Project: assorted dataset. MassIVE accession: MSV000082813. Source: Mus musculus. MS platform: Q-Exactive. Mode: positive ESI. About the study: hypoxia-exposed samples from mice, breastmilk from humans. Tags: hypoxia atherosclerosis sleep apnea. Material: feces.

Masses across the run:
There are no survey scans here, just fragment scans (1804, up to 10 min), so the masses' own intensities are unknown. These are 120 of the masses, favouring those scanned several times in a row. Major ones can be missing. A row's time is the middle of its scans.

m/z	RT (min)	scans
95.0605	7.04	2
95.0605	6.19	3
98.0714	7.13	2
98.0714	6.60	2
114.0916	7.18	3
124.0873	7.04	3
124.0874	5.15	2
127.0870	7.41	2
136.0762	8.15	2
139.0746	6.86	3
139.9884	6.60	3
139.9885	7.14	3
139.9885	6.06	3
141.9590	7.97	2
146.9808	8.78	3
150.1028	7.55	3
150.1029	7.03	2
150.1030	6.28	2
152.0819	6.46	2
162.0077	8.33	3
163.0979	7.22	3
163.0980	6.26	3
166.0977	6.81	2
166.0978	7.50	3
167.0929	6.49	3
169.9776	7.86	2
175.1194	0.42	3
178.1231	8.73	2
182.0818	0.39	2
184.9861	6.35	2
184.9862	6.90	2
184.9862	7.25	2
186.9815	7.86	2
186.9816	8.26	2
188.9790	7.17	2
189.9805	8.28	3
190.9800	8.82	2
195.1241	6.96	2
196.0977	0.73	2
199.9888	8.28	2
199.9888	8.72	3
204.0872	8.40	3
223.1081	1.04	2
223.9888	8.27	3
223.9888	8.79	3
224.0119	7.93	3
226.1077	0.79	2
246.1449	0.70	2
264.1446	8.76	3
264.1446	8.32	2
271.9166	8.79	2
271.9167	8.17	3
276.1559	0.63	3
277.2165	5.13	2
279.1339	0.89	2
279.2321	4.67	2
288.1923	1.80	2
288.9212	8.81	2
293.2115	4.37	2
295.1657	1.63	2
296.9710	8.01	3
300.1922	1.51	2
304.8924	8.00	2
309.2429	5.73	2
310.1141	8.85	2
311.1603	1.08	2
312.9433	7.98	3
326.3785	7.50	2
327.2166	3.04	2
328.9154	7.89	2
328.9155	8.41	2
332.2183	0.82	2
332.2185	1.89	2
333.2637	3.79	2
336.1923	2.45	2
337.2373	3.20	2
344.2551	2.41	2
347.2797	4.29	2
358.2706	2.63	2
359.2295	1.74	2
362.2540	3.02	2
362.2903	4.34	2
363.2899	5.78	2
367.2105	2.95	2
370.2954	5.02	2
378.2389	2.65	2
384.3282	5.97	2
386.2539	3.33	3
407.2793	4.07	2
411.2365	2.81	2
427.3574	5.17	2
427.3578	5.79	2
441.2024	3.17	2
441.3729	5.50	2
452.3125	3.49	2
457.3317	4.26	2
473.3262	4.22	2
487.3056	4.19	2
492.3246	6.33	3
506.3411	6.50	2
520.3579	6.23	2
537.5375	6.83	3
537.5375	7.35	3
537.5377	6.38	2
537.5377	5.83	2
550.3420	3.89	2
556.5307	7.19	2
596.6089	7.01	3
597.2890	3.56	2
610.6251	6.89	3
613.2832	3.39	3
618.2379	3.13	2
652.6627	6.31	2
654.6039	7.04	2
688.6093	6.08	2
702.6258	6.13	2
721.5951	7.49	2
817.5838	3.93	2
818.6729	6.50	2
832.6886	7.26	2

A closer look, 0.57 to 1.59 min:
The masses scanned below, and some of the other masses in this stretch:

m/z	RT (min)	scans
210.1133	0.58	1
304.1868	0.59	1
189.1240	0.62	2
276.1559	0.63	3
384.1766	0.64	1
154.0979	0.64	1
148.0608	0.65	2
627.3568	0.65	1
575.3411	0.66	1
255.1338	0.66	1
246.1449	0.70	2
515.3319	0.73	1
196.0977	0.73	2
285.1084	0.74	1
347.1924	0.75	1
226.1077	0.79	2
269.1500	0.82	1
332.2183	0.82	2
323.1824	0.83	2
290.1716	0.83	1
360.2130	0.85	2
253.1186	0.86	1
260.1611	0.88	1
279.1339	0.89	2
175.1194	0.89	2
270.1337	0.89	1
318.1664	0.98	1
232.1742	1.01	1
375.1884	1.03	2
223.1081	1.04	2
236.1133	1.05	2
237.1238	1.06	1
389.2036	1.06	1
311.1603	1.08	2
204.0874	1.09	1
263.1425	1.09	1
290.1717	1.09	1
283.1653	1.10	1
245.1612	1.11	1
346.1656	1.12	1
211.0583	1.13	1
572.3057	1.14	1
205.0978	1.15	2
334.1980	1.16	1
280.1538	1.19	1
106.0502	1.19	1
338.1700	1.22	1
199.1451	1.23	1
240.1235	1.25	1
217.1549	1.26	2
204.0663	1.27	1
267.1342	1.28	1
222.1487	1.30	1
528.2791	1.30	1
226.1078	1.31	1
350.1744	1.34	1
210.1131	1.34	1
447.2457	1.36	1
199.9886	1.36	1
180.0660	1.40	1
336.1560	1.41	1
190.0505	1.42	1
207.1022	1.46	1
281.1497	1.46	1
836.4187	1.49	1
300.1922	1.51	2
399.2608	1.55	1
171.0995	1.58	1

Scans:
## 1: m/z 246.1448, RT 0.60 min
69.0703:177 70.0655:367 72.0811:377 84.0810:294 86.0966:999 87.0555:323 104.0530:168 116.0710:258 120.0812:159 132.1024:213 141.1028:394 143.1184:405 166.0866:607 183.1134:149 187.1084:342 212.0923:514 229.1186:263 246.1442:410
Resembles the [M+H]+ spectrum of aspartylleucine (CC(C)CC(NC(=O)C(N)CC(=O)O)C(=O)O, m/z 247.1288); the precursor differs by +HN -O. Formula C10H19N3O4, [M+H]+. The link is tentative.
Annotated peaks: 69.0703 C5H9+ | 70.0655 C4H8N+ | 72.0811 C4H10N+ | 84.0810 C5H10N+ | 86.0966 C5H12N+ | 87.0555 C3H7N2O+ | 116.0710 C5H10NO2+ | 120.0812 C8H10N+ | 132.1024 C6H14NO2+ | 141.1028 C7H13N2O+ | 143.1184 C7H15N2O+ | 166.0866 C9H12NO2+ | 183.1134 C9H15N2O2+ (CH5NO2 lost) | 187.1084 C8H15N2O3+ (C2H5NO lost) | 229.1186 C10H17N2O4+ (NH3 lost) | 246.1442 C10H20N3O4+ precursor

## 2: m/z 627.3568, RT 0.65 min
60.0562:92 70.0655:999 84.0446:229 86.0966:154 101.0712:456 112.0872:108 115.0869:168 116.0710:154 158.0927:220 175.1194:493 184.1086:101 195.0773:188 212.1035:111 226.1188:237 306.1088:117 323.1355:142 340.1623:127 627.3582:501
Ion C26H47N10O8+, likely [M+H]+ of C26H46N10O8; structure open. (p = 0.99).
Annotated peaks: 70.0655 C4H8N+ | 84.0446 C4H6NO+ | 86.0966 C5H12N+ | 101.0712 C4H9N2O+ | 112.0872 C5H10N3+ | 115.0869 C5H11N2O+ | 116.0710 C5H10NO2+ | 158.0927 C6H12N3O2+ | 175.1194 C6H15N4O2+ | 184.1086 C8H14N3O2+ | 195.0773 C9H11N2O3+ | 212.1035 C9H14N3O3+ | 226.1188 C10H16N3O3+ | 306.1088 C14H16N3O5+ | 323.1355 C14H19N4O5+ | 340.1623 C14H22N5O5+ | 627.3582 C26H47N10O8+ precursor

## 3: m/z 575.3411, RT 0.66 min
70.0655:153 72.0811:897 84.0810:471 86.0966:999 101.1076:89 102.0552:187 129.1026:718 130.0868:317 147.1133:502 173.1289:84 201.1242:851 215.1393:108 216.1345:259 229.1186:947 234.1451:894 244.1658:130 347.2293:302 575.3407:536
Ion C25H47N6O9+, likely [M+H]+ of C25H46N6O9; structure open. (p = 0.99).
Structure candidates for C25H46N6O9 [M+H]+, most likely first: CCC(C)C(NC(=O)C(CCC(=O)O)NC(=O)C(N)C(C)C)C(=O)NC(CO)C(=O)NC(CCCCN)C(=O)O (in silico) (0.13) | not listed (0.87)
Annotated peaks: 70.0655 C4H8N+ | 72.0811 C4H10N+ | 84.0810 C5H10N+ | 86.0966 C5H12N+ | 101.1076 C5H13N2+ | 102.0552 C4H8NO2+ | 129.1026 C6H13N2O+ | 130.0868 C6H12NO2+ | 147.1133 C6H15N2O2+ | 173.1289 C8H17N2O2+ | 201.1242 C9H17N2O3+ | 215.1393 C10H19N2O3+ | 216.1345 C9H18N3O3+ | 229.1186 C10H17N2O4+ | 234.1451 C9H20N3O4+ | 244.1658 C11H22N3O3+ | 347.2293 C15H31N4O5+ | 575.3407 C25H47N6O9+ precursor

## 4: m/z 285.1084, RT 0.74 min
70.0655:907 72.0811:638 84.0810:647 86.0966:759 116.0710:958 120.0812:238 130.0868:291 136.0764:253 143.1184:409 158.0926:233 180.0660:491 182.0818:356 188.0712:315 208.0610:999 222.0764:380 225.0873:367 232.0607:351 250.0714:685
Composition C12H17N2O6+; not identified further. (p = 0.99).
Annotated peaks: 70.0655 C4H8N+ | 72.0811 C4H10N+ | 84.0810 C5H10N+ | 86.0966 C5H12N+ | 116.0710 C5H10NO2+ | 120.0812 C8H10N+ | 130.0868 C6H12NO2+ | 136.0764 C8H10NO+ | 180.0660 C9H10NO3+ | 182.0818 C9H12NO3+ | 188.0712 C11H10NO2+ | 208.0610 C10H10NO4+ (C2H7NO2 lost) | 222.0764 C11H12NO4+ (CH5NO2 lost) | 225.0873 C10H13N2O4+ (C2H4O2 lost) | 232.0607 C12H10NO4+ (2 H2O + NH3 lost) | 250.0714 C12H12NO5+ (H2O + NH3 lost)

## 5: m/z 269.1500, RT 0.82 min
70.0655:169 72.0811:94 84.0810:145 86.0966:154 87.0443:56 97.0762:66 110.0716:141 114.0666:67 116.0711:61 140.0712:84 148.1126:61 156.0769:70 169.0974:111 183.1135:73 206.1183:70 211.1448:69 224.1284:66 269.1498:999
Best ion formula, uncertain: C13H21N2O4+. (p = 0.53).
Annotated peaks: 70.0655 C4H8N+ | 72.0811 C4H10N+ | 84.0810 C5H10N+ | 86.0966 C5H12N+ | 87.0443 C4H7O2+ | 97.0762 C5H9N2+ | 116.0711 C5H10NO2+ | 140.0712 C7H10NO2+ | 148.1126 C10H14N+ | 169.0974 C8H13N2O2+ | 183.1135 C9H15N2O2+ (C4H6O2 lost) | 206.1183 C12H16NO2+ (CH5NO2 lost) | 211.1448 C11H19N2O2+ (C2H2O2 lost) | 224.1284 C12H18NO3+ (CH3NO lost) | 269.1498 C13H21N2O4+ precursor

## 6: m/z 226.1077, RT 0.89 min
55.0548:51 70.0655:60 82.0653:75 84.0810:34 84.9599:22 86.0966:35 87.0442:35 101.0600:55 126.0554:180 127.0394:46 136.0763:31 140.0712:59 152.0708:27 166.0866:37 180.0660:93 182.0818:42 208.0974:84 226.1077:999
Ion C11H16NO4+, likely [M+H]+ of C11H15NO4; structure open. A better scan would help confirm this. (p = 0.76).
Annotated peaks: 55.0548 C4H7+ | 70.0655 C4H8N+ | 82.0653 C5H8N+ | 84.0810 C5H10N+ | 86.0966 C5H12N+ | 87.0442 C4H7O2+ | 101.0600 C5H9O2+ | 126.0554 C6H8NO2+ | 127.0394 C6H7O3+ (C5H9NO lost) | 136.0763 C8H10NO+ (C3H6O3 lost) | 140.0712 C7H10NO2+ (C4H6O2 lost) | 152.0708 C8H10NO2+ (C3H6O2 lost) | 166.0866 C9H12NO2+ (C2H4O2 lost) | 180.0660 C9H10NO3+ (C2H6O lost) | 182.0818 C9H12NO3+ (C2H4O lost) | 208.0974 C11H14NO3+ (H2O lost) | 226.1077 C11H16NO4+ precursor

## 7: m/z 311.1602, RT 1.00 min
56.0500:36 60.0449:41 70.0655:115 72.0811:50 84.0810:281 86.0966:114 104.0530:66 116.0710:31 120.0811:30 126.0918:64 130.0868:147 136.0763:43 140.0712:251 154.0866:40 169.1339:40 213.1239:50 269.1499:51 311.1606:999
Best ion formula, uncertain: C15H23N2O5+. (p = 0.72).
Annotated peaks: 56.0500 C3H6N+ | 60.0449 C2H6NO+ | 70.0655 C4H8N+ | 72.0811 C4H10N+ | 84.0810 C5H10N+ | 86.0966 C5H12N+ | 116.0710 C5H10NO2+ | 120.0811 C8H10N+ | 126.0918 C7H12NO+ | 130.0868 C6H12NO2+ | 136.0763 C8H10NO+ | 140.0712 C7H10NO2+ | 154.0866 C8H12NO2+ | 169.1339 C9H17N2O+ | 213.1239 C10H17N2O3+ (C5H6O2 lost) | 269.1499 C13H21N2O4+ (C2H2O lost) | 311.1606 C15H23N2O5+ precursor

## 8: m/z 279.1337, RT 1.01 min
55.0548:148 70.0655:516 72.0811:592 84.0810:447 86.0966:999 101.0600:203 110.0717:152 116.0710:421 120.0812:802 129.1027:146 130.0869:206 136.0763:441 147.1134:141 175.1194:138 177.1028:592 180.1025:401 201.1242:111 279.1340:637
Ion C14H19N2O4+, likely [M+H]+ of C14H18N2O4; structure open. (p = 0.72). Class: Carboxylic acids and derivatives.
Annotated peaks: 55.0548 C4H7+ | 70.0655 C4H8N+ | 72.0811 C4H10N+ | 84.0810 C5H10N+ | 86.0966 C5H12N+ | 101.0600 C5H9O2+ | 116.0710 C5H10NO2+ | 120.0812 C8H10N+ | 129.1027 C6H13N2O+ | 130.0869 C6H12NO2+ | 136.0763 C8H10NO+ | 147.1134 C6H15N2O2+ | 177.1028 C10H13N2O+ | 180.1025 C10H14NO2+ (C4H5NO2 lost) | 279.1340 C14H19N2O4+ precursor

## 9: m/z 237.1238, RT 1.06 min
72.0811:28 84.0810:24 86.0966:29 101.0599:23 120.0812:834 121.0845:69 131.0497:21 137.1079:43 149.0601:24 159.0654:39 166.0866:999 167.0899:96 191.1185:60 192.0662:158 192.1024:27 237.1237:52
Ala-phe, C12H16N2O3, [M+H]+, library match (level 2). SMILES CC(N)C(=O)NC(Cc1ccccc1)C(=O)O.
Annotated peaks: 120.0812 C8H10N+ phenylalanine immonium | 131.0497 C9H7O+ | 149.0601 C9H9O2+ from *C(Cc1ccccc1)C(=O)O | 166.0866 C9H12NO2+ from *NC(Cc1ccccc1)C(=O)O | 191.1185 C11H15N2O+ (CH2O2 lost) | 237.1237 C12H17N2O3+ precursor

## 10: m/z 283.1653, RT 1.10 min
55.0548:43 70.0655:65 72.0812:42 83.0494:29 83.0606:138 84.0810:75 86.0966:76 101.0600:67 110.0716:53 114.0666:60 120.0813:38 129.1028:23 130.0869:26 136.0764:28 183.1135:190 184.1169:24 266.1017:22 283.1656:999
Best ion formula, uncertain: C14H23N2O4+. (p = 0.74).
Annotated peaks: 55.0548 C4H7+ | 70.0655 C4H8N+ | 72.0812 C4H10N+ | 83.0494 C5H7O+ | 83.0606 C4H7N2+ | 84.0810 C5H10N+ | 86.0966 C5H12N+ | 101.0600 C5H9O2+ | 120.0813 C8H10N+ | 129.1028 C6H13N2O+ | 130.0869 C6H12NO2+ | 136.0764 C8H10NO+ | 183.1135 C9H15N2O2+ | 283.1656 C14H23N2O4+ precursor

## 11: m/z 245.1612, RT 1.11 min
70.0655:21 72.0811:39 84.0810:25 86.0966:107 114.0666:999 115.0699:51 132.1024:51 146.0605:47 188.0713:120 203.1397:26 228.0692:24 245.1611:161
Ion C10H21N4O3+, likely [M+H]+ of C10H20N4O3; structure open. (p = 0.96). Class: Carboxylic acids and derivatives.
Structure candidates for C10H20N4O3 [M+H]+, most likely first: CCC(C)C(NC(=O)CN(C)C(=N)N)C(=O)O (0.11) | CC(C)CC(NC(=O)CN(C)C(=N)N)C(=O)O (0.10) | not listed (0.79)
Annotated peaks: 86.0966 C5H12N+ | 114.0666 C4H8N3O+ | 132.1024 C6H14NO2+ | 245.1611 C10H21N4O3+ precursor

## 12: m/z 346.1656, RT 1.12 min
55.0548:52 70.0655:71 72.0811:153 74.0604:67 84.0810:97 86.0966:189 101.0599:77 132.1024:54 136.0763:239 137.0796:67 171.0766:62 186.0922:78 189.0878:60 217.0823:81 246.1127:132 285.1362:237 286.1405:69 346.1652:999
Small ions: 171.0766 C7H11N2O3+, 136.0763 C8H10NO+, 132.1024 C6H14NO2+, 101.0599 C5H9O2+, 86.0966 C5H12N+, 84.0810 C5H10N+, 74.0604 C3H8NO+, 72.0811 C4H10N+, 70.0655 C4H8N+, 55.0548 C4H7+. Commonly read as 136.0763 (tyrosine immonium), 86.0966 (leucine or isoleucine immonium), 84.0810 (lysine or pipecolate immonium), though other structures fit. No confident formula. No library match.

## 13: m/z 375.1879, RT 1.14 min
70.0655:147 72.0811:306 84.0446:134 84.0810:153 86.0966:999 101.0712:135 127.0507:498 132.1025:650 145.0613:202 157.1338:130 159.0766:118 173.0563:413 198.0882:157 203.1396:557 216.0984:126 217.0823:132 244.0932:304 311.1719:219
Ion C15H27N4O7+, likely [M+H]+ of C15H26N4O7; structure open. (p = 1.00).
Annotated peaks: 70.0655 C4H8N+ | 72.0811 C4H10N+ | 84.0446 C4H6NO+ | 84.0810 C5H10N+ | 86.0966 C5H12N+ | 101.0712 C4H9N2O+ | 127.0507 C5H7N2O2+ | 132.1025 C6H14NO2+ | 145.0613 C5H9N2O3+ | 157.1338 C8H17N2O+ | 159.0766 C6H11N2O3+ | 173.0563 C6H9N2O4+ | 198.0882 C8H12N3O3+ | 203.1396 C9H19N2O3+ | 216.0984 C8H14N3O4+ | 217.0823 C8H13N2O5+ | 244.0932 C9H14N3O5+ | 311.1719 C14H23N4O4+ (CH2O2 + H2O lost)

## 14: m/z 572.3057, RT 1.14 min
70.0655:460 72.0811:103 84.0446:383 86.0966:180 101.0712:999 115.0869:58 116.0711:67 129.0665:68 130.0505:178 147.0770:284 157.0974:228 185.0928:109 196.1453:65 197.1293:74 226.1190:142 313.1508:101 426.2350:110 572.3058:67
Ion C24H42N7O9+, likely [M+H]+ of C24H41N7O9; structure open. (p = 0.96). Class: Polypeptides.
Annotated peaks: 70.0655 C4H8N+ | 72.0811 C4H10N+ | 84.0446 C4H6NO+ | 86.0966 C5H12N+ | 101.0712 C4H9N2O+ | 115.0869 C5H11N2O+ | 116.0711 C5H10NO2+ | 129.0665 C5H9N2O2+ | 130.0505 C5H8NO3+ | 147.0770 C5H11N2O3+ | 157.0974 C7H13N2O2+ | 185.0928 C8H13N2O3+ | 196.1453 C10H18N3O+ | 197.1293 C10H17N2O2+ | 226.1190 C10H16N3O3+ | 426.2350 C19H32N5O6+ | 572.3058 C24H42N7O9+ precursor

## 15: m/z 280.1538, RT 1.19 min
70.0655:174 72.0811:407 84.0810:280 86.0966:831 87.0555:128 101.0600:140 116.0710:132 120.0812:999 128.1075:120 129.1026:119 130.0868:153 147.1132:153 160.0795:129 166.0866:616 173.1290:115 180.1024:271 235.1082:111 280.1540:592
Best ion formula, uncertain: C15H22NO4+. (p = 0.60).
Annotated peaks: 70.0655 C4H8N+ | 72.0811 C4H10N+ | 84.0810 C5H10N+ | 86.0966 C5H12N+ | 101.0600 C5H9O2+ | 116.0710 C5H10NO2+ | 120.0812 C8H10N+ | 128.1075 C7H14NO+ | 130.0868 C6H12NO2+ | 166.0866 C9H12NO2+ | 180.1024 C10H14NO2+ | 280.1540 C15H22NO4+ precursor

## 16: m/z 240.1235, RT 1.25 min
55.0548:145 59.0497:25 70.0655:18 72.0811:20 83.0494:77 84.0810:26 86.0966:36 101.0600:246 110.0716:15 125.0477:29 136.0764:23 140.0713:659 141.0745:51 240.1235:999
Composition C12H18NO4+; not identified further. (p = 0.99).
Structure candidates for C12H17NO4 [M+H]+, most likely first: CCc1c(O)c(=O)ccn1CCCCC(=O)O (in silico) (0.17) | not listed (0.83)
Annotated peaks: 55.0548 C4H7+ | 83.0494 C5H7O+ | 84.0810 C5H10N+ | 86.0966 C5H12N+ | 101.0600 C5H9O2+ | 140.0713 C7H10NO2+ | 240.1235 C12H18NO4+ precursor

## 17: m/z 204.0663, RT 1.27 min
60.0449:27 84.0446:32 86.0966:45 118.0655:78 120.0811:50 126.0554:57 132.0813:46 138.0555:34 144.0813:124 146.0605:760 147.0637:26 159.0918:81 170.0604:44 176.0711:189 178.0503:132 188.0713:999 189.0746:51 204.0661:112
Best ion formula, uncertain: C11H10NO3+. The call may need more than this one scan. (p = 0.82).
Structure candidates for C11H9NO3 [M+H]+, most likely first: Indole-3-pyrubate, O=C(O)C(=O)Cc1c[nH]c2ccccc12 (0.15) | 1H-indol-3-ylmethyl 2-oxoacetate, O=CC(=O)OCc1c[nH]c2ccccc12 (0.08) | not listed (0.77)
Annotated peaks: 118.0655 C8H8N+ (C3H2O3 lost) | 120.0811 C8H10N+ (C3O3 lost) | 132.0813 C9H10N+ (C2O3 lost) | 146.0605 C9H8NO+ (C2H2O2 lost) | 176.0711 C10H10NO2+ (CO lost) | 178.0503 C9H8NO3+ (C2H2 lost) | 204.0661 C11H10NO3+ precursor

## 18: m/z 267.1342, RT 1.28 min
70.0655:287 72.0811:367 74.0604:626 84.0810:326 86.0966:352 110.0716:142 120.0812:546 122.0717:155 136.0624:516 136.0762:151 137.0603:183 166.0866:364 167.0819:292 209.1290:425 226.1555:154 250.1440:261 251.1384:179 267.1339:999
[M+H]+ of C13H18N2O4; probably H-Thr-Phe-OH, CC(O)C(N)C(=O)NC(Cc1ccccc1)C(=O)O or a near isomer. (p = 0.83).
Structure candidates for C13H18N2O4 [M+H]+, most likely first: H-Thr-Phe-OH, CC(O)C(N)C(=O)NC(Cc1ccccc1)C(=O)O (0.40) | not listed (0.60)
Annotated peaks: 70.0655 C4H8N+ | 72.0811 C4H10N+ | 74.0604 C3H8NO+ | 84.0810 C5H10N+ | 86.0966 C5H12N+ | 120.0812 C8H10N+ | 136.0762 C8H10NO+ | 137.0603 C8H9O2+ | 166.0866 C9H12NO2+ | 167.0819 C8H11N2O2+ | 209.1290 C11H17N2O2+ (C2H2O2 lost) | 267.1339 C13H19N2O4+ precursor

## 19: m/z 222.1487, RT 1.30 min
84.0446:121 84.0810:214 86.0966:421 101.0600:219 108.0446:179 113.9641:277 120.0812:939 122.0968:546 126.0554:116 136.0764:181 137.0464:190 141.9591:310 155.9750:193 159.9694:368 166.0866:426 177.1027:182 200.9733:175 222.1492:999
Best ion formula, uncertain: C13H20NO2+. (p = 0.80).
Annotated peaks: 84.0446 C4H6NO+ | 84.0810 C5H10N+ | 86.0966 C5H12N+ | 101.0600 C5H9O2+ | 108.0446 C6H6NO+ | 120.0812 C8H10N+ | 122.0968 C8H12N+ | 126.0554 C6H8NO2+ (C7H12 lost) | 136.0764 C8H10NO+ (C5H10O lost) | 166.0866 C9H12NO2+ (C4H8 lost) | 222.1492 C13H20NO2+ precursor

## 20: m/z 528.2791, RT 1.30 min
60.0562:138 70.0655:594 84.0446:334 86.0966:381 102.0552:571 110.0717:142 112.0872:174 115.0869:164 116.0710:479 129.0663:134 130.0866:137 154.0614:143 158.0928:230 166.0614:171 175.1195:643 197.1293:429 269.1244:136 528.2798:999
Small ions: 158.0928 C6H12N3O2+, 154.0614 C6H8N3O2+, 130.0866 C6H12NO2+, 129.0663 C5H9N2O2+, 116.0710 C5H10NO2+, 115.0869 C5H11N2O+, 112.0872 C5H10N3+, 110.0717 C5H8N3+, 102.0552 C4H8NO2+, 86.0966 C5H12N+, 84.0446 C4H6NO+, 70.0655 C4H8N+. Commonly read as 110.0717 (histidine immonium), 86.0966 (leucine or isoleucine immonium), 84.0446 (glutamate or glutamine fragment), though other structures fit. No confident formula. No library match.

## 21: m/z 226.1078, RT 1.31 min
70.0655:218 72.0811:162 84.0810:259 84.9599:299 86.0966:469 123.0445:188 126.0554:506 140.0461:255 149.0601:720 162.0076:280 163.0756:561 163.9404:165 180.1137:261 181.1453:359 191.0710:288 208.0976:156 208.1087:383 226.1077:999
Composition C11H16NO4+; not identified further. (p = 0.98).
Annotated peaks: 123.0445 C7H7O2+ | 149.0601 C9H9O2+ (C2H7NO2 lost) | 163.0756 C10H11O2+ (CH5NO2 lost) | 191.0710 C11H11O3+ (H2O + NH3 lost) | 208.0976 C11H14NO3+ (H2O lost) | 226.1077 C11H16NO4+ precursor

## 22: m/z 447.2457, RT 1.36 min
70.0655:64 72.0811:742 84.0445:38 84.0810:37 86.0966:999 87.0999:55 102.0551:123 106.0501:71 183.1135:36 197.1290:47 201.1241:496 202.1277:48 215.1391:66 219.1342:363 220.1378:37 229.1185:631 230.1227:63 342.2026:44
Ion C19H35N4O8+, likely [M+H]+ of C19H34N4O8; structure open. (p = 0.99).
Structure candidates for C19H34N4O8 [M+H]+, most likely first: CCC(C)C(NC(=O)C(CCC(=O)O)NC(=O)C(N)C(C)C)C(=O)NC(CO)C(=O)O (in silico) (0.16) | not listed (0.84)
Annotated peaks: 70.0655 C4H8N+ | 72.0811 C4H10N+ | 86.0966 C5H12N+ | 102.0551 C4H8NO2+ | 106.0501 C3H8NO3+ | 197.1290 C10H17N2O2+ | 201.1241 C9H17N2O3+ | 215.1391 C10H19N2O3+ | 219.1342 C9H19N2O4+ | 229.1185 C10H17N2O4+ | 342.2026 C16H28N3O5+

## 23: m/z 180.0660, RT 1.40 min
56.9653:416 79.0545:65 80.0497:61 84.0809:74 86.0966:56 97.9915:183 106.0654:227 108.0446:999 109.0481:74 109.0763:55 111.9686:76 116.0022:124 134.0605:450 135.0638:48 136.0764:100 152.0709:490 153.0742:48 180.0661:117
Best ion formula, uncertain: C9H10NO3+. This ion alone may not settle the call. (p = 0.58).
Annotated peaks: 79.0545 C6H7+ | 80.0497 C5H6N+ | 106.0654 C7H8N+ (C2H2O3 lost) | 108.0446 C6H6NO+ (C3H4O2 lost) | 134.0605 C8H8NO+ (CH2O2 lost) | 136.0764 C8H10NO+ (CO2 lost) | 152.0709 C8H10NO2+ (CO lost) | 180.0661 C9H10NO3+ precursor

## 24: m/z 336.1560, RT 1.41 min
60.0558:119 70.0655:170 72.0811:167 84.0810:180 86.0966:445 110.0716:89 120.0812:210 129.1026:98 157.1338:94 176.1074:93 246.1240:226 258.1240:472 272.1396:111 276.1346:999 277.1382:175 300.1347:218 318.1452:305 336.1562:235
Formula only (level 4): C16H21N3O5, [M+H]+.
Annotated peaks: 70.0655 C4H8N+ | 72.0811 C4H10N+ | 84.0810 C5H10N+ | 86.0966 C5H12N+ | 110.0716 C5H8N3+ | 120.0812 C8H10N+ | 129.1026 C6H13N2O+ | 157.1338 C8H17N2O+ | 176.1074 C11H14NO+ | 246.1240 C13H16N3O2+ (C3H6O3 lost) | 258.1240 C14H16N3O2+ (C2H6O3 lost) | 272.1396 C15H18N3O2+ (CH2O2 + H2O lost) | 276.1346 C14H18N3O3+ (C2H4O2 lost) | 300.1347 C16H18N3O3+ (2 H2O lost) | 318.1452 C16H20N3O4+ (H2O lost) | 336.1562 C16H22N3O5+ precursor

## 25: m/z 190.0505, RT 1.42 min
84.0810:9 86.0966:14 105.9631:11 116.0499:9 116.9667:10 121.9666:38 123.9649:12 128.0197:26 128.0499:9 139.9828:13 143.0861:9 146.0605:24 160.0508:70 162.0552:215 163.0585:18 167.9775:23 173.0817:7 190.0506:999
Ion C10H8NO3+, likely [M+H]+ of C10H7NO3; structure open. (p = 0.93).
Structure candidates for C10H7NO3 [M+H]+, most likely first: 6-hydroxyquinoline-3-carboxylic acid, O=C(O)c1cnc2ccc(O)cc2c1 (0.04) | 7-hydroxyquinoline-3-carboxylic acid, O=C(O)c1cnc2cc(O)ccc2c1 (0.04) | Kynurenic acid, O=C(O)c1cc(=O)c2ccccc2[nH]1 (0.03) | not listed (0.89)
Annotated peaks: 116.0499 C8H6N+ (C2H2O3 lost) | 128.0499 C9H6N+ (CH2O3 lost) | 146.0605 C9H8NO+ (CO2 lost) | 162.0552 C9H8NO2+ (CO lost) | 190.0506 C10H8NO3+ precursor

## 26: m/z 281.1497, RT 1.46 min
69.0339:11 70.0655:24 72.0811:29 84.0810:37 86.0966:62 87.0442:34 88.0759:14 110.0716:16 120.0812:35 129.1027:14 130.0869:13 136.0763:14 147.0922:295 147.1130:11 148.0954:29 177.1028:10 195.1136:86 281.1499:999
Best ion formula, uncertain: C14H21N2O4+. (p = 0.82).
Annotated peaks: 70.0655 C4H8N+ | 72.0811 C4H10N+ | 84.0810 C5H10N+ | 86.0966 C5H12N+ | 87.0442 C4H7O2+ | 88.0759 C4H10NO+ | 120.0812 C8H10N+ | 129.1027 C6H13N2O+ | 130.0869 C6H12NO2+ | 136.0763 C8H10NO+ | 147.0922 C9H11N2+ | 195.1136 C10H15N2O2+ (C4H6O2 lost) | 281.1499 C14H21N2O4+ precursor

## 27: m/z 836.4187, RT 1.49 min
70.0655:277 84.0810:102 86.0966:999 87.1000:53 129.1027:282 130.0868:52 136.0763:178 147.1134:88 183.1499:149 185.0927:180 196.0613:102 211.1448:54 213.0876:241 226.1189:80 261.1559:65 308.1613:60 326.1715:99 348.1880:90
Composition C37H58N9O13+; not identified further. (p = 0.92). Class: Polypeptides.
Annotated peaks: 70.0655 C4H8N+ | 84.0810 C5H10N+ | 86.0966 C5H12N+ | 129.1027 C6H13N2O+ | 130.0868 C6H12NO2+ | 136.0763 C8H10NO+ | 147.1134 C6H15N2O2+ | 183.1499 C10H19N2O+ | 185.0927 C8H13N2O3+ | 211.1448 C11H19N2O2+ | 213.0876 C9H13N2O4+ | 226.1189 C10H16N3O3+ | 261.1559 C10H21N4O4+ | 308.1613 C15H22N3O4+ | 326.1715 C15H24N3O5+ | 348.1880 C13H26N5O6+

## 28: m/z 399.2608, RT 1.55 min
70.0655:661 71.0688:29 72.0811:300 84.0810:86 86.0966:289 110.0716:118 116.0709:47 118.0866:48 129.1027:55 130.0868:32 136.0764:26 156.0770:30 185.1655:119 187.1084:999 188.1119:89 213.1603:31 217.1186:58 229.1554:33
Ion C19H35N4O5+, likely [M+H]+ of C19H34N4O5; structure open. (p = 0.98).
Structure candidates for C19H34N4O5 [M+H]+, most likely first: CC(C)CC(N)C(=O)NC(C(=O)N1CCCC1C(=O)NC(C)C(=O)O)C(C)C (in silico) (0.06) | CCC(C)C(N)C(=O)NC(C(=O)N1CCCC1C(=O)NC(C)C(=O)O)C(C)C (in silico) (0.04) | CCC(C)C(NC(=O)C(N)C(C)C)C(=O)N1CCCC1C(=O)NC(C)C(=O)O (in silico) (0.04) | not listed (0.86)
Annotated peaks: 70.0655 C4H8N+ | 72.0811 C4H10N+ | 84.0810 C5H10N+ | 86.0966 C5H12N+ | 110.0716 C5H8N3+ | 116.0709 C5H10NO2+ | 118.0866 C5H12NO2+ | 129.1027 C6H13N2O+ | 185.1655 C10H21N2O+ | 187.1084 C8H15N2O3+ | 217.1186 C9H17N2O4+

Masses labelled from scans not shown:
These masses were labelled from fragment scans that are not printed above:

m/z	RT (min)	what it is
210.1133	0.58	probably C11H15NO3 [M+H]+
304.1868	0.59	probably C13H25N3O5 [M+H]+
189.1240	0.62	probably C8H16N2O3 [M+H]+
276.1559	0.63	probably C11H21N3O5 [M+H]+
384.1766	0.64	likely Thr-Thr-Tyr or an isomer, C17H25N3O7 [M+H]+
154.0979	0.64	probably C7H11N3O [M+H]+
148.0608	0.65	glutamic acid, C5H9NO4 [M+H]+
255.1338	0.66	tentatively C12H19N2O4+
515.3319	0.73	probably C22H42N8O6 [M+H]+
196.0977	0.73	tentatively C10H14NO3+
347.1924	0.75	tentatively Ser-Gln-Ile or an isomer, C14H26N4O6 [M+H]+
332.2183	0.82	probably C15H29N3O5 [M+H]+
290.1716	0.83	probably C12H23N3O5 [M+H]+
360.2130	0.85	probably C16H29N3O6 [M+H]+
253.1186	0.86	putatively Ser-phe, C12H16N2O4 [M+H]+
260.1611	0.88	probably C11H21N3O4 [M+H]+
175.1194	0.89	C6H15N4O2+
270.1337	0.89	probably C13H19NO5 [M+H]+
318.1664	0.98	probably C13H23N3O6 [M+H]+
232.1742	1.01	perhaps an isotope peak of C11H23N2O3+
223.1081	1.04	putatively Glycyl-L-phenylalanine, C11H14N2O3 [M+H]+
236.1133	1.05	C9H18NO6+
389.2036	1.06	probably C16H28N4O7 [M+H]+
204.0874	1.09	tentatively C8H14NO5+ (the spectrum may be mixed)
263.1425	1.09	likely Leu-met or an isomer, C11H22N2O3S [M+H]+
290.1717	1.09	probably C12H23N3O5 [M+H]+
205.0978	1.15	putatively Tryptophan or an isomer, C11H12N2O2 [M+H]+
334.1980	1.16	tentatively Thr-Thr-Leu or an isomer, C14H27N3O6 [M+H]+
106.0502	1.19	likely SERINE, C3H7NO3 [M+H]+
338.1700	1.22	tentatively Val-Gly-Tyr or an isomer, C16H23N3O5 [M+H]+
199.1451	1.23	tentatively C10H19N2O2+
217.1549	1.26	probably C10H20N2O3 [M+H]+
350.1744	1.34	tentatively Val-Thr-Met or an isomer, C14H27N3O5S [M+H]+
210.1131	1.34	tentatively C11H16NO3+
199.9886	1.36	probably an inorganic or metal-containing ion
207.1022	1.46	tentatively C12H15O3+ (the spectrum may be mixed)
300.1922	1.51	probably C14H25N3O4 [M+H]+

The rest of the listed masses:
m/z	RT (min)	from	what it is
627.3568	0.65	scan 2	probably C26H46N10O8 [M+H]+
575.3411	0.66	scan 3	probably C25H46N6O9 [M+H]+
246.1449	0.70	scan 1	probably C10H19N3O4 [M+H]+
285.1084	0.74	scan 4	C12H17N2O6+
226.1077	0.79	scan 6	probably C11H15NO4 [M+H]+
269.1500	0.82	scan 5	tentatively C13H21N2O4+
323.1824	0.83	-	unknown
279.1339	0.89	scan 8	probably C14H18N2O4 [M+H]+
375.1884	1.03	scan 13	probably C15H26N4O7 [M+H]+
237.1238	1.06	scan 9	putatively Ala-phe, C12H16N2O3 [M+H]+
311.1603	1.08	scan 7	tentatively C15H23N2O5+
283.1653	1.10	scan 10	tentatively C14H23N2O4+
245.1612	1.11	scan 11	probably C10H20N4O3 [M+H]+
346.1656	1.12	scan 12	unknown
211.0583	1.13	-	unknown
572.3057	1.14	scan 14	probably C24H41N7O9 [M+H]+
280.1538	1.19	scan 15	tentatively C15H22NO4+
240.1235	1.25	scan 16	C12H18NO4+
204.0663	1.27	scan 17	tentatively C11H10NO3+
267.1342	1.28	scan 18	likely H-Thr-Phe-OH or an isomer, C13H18N2O4 [M+H]+
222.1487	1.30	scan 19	tentatively C13H20NO2+
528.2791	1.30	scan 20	unknown
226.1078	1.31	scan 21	C11H16NO4+
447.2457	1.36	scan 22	probably C19H34N4O8 [M+H]+
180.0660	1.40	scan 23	tentatively C9H10NO3+
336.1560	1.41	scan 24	probably C16H21N3O5 [M+H]+
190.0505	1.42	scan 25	probably C10H7NO3 [M+H]+
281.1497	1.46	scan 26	tentatively C14H21N2O4+
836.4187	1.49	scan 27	C37H58N9O13+
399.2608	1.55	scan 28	probably C19H34N4O5 [M+H]+
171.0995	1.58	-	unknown